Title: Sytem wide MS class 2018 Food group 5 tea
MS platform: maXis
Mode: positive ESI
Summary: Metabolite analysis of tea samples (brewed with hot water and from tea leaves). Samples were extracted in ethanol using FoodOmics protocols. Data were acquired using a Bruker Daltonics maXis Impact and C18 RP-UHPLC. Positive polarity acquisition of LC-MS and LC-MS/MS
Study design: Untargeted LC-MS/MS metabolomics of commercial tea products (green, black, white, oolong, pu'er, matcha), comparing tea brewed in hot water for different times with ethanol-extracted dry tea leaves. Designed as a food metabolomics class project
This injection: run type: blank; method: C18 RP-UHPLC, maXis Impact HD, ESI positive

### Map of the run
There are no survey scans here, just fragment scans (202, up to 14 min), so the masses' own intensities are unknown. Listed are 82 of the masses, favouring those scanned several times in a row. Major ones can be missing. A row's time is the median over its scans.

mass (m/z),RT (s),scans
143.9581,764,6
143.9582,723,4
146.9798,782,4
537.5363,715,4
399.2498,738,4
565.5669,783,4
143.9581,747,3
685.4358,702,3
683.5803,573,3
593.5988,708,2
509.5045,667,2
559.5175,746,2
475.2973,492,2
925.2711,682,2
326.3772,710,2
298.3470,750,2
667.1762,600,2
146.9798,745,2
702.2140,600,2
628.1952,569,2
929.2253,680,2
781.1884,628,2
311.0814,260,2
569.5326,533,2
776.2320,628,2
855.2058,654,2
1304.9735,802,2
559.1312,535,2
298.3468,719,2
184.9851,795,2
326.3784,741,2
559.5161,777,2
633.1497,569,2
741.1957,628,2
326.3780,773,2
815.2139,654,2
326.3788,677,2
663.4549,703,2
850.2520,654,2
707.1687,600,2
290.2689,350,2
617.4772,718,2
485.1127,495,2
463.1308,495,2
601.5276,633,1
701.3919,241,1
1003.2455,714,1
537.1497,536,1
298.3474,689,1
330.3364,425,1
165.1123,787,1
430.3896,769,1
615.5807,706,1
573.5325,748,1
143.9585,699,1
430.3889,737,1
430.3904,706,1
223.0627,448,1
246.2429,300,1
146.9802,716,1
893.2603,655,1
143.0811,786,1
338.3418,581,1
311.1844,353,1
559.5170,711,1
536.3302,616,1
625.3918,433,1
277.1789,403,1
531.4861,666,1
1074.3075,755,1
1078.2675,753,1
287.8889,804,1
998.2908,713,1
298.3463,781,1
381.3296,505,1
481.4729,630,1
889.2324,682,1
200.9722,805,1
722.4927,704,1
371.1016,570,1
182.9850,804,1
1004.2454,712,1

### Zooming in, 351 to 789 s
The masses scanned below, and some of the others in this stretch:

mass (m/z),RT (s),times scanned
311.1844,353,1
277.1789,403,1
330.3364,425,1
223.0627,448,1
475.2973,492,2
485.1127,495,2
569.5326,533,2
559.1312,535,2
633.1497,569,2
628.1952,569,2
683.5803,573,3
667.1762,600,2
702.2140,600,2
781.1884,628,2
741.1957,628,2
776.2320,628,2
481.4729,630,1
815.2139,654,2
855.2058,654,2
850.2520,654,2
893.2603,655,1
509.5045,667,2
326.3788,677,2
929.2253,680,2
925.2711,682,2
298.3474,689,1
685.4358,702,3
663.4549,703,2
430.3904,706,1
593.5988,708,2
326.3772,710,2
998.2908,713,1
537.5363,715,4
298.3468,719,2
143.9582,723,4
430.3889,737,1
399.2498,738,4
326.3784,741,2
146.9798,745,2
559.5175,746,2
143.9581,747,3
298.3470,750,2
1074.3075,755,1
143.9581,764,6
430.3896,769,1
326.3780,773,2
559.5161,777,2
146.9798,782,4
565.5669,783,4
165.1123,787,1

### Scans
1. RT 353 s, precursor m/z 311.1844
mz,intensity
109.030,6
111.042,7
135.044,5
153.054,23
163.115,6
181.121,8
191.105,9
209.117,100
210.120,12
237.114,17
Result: C17H27O5+; most likely C17H26O5 as [M+H]+. No structure assigned. Estimated probability 0.90.
Peaks: 209.117: C12H17O3+; 191.105: C12H15O2+; 181.121: C11H17O2+; 153.054: C8H9O3+; 135.044: C8H7O2+

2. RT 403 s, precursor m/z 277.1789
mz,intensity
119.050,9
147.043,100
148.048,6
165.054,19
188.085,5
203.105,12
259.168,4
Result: The ion is C17H25O3+. Estimated probability 1.00. Class: Cinnamic acids and derivatives.
Peaks: 203.105: C13H15O2+ (C4H10O lost); 165.054: C9H9O3+; 147.043: C9H7O2+; 119.050: C8H7O+

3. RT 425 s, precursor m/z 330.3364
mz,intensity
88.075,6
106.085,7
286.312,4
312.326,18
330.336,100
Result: The ion is C20H44NO2+. Estimated probability 1.00.
Peaks: 330.336: C20H44NO2+ precursor; 312.326: C20H42NO+ (H2O lost)

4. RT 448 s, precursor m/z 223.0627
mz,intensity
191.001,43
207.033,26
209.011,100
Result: Probably not a sample metabolite as such: iron adduct ion, FeC7H19O4+. Estimated probability 0.79.

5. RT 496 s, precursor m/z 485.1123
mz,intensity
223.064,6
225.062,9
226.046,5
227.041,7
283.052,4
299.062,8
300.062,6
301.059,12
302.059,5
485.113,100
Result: The ion is C23H21F3N2NaO3S+. This ion alone may not settle the call. Estimated probability 0.90.

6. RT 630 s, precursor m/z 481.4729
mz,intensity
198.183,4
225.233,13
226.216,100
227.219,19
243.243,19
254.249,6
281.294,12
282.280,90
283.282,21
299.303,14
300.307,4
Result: C30H61N2O2+; most likely C30H60N2O2 as [M+H]+. No structure assigned. Estimated probability 0.97.
Peaks: 282.280: C18H36NO+; 281.294: C18H37N2+; 243.243: C14H31N2O+; 226.216: C14H28NO+; 225.233: C14H29N2+
Candidates for C30H60N2O2 [M+H]+, with the chance of each: CCCCCCCCCCCCCCCC(=O)NCCNC(=O)CCCCCCCCCCC (in silico), p=0.18; other, p=0.82

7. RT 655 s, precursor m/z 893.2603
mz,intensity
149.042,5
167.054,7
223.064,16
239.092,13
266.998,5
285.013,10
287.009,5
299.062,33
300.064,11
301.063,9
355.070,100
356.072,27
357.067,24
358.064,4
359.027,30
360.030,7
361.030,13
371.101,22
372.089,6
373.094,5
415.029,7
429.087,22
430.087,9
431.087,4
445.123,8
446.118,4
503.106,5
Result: Likely siloxane background ion. Estimated probability 0.95.

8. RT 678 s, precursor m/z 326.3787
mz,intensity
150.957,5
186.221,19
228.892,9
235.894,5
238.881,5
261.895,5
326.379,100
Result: [M]+ of C22H48N; a weak lead is Didecyl-dimethylammonium, CCCCCCCCCC[N+](C)(C)CCCCCCCCCC or something close to it.

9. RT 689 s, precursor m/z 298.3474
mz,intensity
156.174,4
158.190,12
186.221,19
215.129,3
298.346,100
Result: The ion is C20H44N+. Estimated probability 1.00. Class: Organonitrogen compounds.
Peaks: 298.346: C20H44N+ precursor; 186.221: C12H28N+; 158.190: C10H24N+; 156.174: C10H22N+

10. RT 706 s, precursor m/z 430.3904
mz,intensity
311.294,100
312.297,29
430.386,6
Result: [M]+ of C25H52NO4; a weak lead is bis(2-hydroxyethyl)-methyl-(2-octadecanoyloxyethyl)azanium, CCCCCCCCCCCCCCCCCC(=O)OCC[N+](C)(CCO)CCO or something close to it. Estimated probability 0.62.
Peaks: 430.386: C25H52NO4+ precursor; 311.294: C20H39O2+

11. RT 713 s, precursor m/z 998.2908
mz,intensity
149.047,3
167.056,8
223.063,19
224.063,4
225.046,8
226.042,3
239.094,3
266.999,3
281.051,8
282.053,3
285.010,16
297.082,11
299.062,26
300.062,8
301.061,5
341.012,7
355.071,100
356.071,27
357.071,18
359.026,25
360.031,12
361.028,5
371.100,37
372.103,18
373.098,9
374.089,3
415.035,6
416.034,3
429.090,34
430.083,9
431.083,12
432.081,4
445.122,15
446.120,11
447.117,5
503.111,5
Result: Likely siloxane background ion. Estimated probability 0.95.

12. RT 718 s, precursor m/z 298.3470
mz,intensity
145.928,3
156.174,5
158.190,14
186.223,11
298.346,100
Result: The ion is C20H44N+. Estimated probability 1.00. Class: Organonitrogen compounds.
Peaks: 298.346: C20H44N+ precursor; 158.190: C10H24N+; 156.174: C10H22N+

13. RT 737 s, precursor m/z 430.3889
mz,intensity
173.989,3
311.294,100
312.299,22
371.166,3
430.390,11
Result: The ion is C25H52NO4+. Estimated probability 0.96.
Peaks: 430.390: C25H52NO4+ precursor; 311.294: C20H39O2+

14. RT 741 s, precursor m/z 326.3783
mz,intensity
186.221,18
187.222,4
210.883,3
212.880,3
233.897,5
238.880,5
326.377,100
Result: [M]+ of C22H48N; a weak lead is Didecyl-dimethylammonium, CCCCCCCCCC[N+](C)(C)CCCCCCCCCC or something close to it.

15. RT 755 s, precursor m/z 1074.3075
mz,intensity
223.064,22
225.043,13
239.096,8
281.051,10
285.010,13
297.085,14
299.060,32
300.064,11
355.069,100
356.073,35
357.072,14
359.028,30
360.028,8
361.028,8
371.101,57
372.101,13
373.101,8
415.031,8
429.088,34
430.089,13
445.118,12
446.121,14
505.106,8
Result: Likely siloxane background ion. Estimated probability 0.95.

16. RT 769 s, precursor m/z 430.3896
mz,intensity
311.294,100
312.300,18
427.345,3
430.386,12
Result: The ion is C25H52NO4+. Estimated probability 0.91.
Peaks: 430.386: C25H52NO4+ precursor; 311.294: C20H39O2+

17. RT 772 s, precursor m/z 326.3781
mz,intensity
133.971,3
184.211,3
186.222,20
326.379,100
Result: [M]+ of C22H48N; probably Didecyl-dimethylammonium, CCCCCCCCCC[N+](C)(C)CCCCCCCCCC or a near isomer. Estimated probability 0.71. Class: Organonitrogen compounds.
Peaks: 326.379: C22H48N+ precursor; 186.222: C12H28N+

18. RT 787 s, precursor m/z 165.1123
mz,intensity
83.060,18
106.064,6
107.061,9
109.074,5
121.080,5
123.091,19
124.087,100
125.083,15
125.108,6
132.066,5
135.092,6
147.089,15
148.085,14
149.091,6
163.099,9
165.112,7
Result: The ion is C8H13N4+. Estimated probability 1.00.
Peaks: 165.112: C8H13N4+ precursor; 125.108: C7H13N2+ (CN2 lost); 125.083: C5H9N4+ (C3H4 lost); 124.087: C6H10N3+ (C2H3N lost); 123.091: C7H11N2+ (CH2N2 lost); 107.061: C6H7N2+ (C2H6N2 lost); 106.064: C7H8N+ (CH5N3 lost); 83.060: C4H7N2+ (C4H6N2 lost)

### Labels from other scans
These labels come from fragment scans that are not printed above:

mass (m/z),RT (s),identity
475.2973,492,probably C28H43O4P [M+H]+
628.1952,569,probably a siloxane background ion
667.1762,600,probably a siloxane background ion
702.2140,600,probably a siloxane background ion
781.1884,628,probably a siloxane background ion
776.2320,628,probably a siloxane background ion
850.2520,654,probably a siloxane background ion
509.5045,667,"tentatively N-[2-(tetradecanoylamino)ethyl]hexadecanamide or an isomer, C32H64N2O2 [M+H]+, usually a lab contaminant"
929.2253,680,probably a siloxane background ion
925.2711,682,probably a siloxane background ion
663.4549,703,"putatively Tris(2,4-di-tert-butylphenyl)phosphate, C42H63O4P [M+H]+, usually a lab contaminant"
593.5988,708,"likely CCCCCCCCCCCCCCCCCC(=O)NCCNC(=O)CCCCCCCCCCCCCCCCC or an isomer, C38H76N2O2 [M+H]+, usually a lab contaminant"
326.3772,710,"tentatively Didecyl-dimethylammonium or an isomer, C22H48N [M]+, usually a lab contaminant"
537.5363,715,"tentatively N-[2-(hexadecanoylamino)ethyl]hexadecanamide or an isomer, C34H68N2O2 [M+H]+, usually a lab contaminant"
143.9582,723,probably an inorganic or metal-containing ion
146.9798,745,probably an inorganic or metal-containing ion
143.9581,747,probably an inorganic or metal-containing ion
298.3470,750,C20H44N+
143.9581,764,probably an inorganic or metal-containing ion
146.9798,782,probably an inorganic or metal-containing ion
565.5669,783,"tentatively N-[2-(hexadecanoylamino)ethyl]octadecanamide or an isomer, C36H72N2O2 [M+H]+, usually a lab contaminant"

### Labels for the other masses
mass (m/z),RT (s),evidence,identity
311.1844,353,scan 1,probably C17H26O5 [M+H]+
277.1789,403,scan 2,C17H25O3+
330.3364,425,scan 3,C20H44NO2+
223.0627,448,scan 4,probably an iron adduct ion
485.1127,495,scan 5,probably C23H21F3N2NaO3S+
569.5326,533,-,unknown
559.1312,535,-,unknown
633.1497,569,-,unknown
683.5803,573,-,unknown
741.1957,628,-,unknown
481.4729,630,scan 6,probably C30H60N2O2 [M+H]+
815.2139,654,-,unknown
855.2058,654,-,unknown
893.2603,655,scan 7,probably a siloxane background ion
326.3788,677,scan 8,"tentatively Didecyl-dimethylammonium or an isomer, C22H48N [M]+, usually a lab contaminant"
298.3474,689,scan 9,C20H44N+
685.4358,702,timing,"probably [M+Na]+ of the molecule that gives 663.4549 (putatively Tris(2,4-di-tert-butylphenyl)phosphate), usually a lab contaminant"
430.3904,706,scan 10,"tentatively bis(2-hydroxyethyl)-methyl-(2-octadecanoyloxyethyl)azanium or an isomer, C25H52NO4 [M]+, usually a lab contaminant"
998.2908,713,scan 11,probably a siloxane background ion
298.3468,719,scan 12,C20H44N+
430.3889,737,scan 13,C25H52NO4+
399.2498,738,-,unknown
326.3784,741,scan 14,"tentatively Didecyl-dimethylammonium or an isomer, C22H48N [M]+, usually a lab contaminant"
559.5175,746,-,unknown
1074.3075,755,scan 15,probably a siloxane background ion
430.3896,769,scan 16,C25H52NO4+
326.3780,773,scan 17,"likely Didecyl-dimethylammonium or an isomer, C22H48N [M]+, usually a lab contaminant"
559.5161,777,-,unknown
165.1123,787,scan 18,C8H13N4+

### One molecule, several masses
- At 703 s, 2 masses probably come from one molecule, putatively Tris(2,4-di-tert-butylphenyl)phosphate (C42H63O4P), usually a lab contaminant: 663.4549 [M+H]+ and 685.4358 [M+Na]+.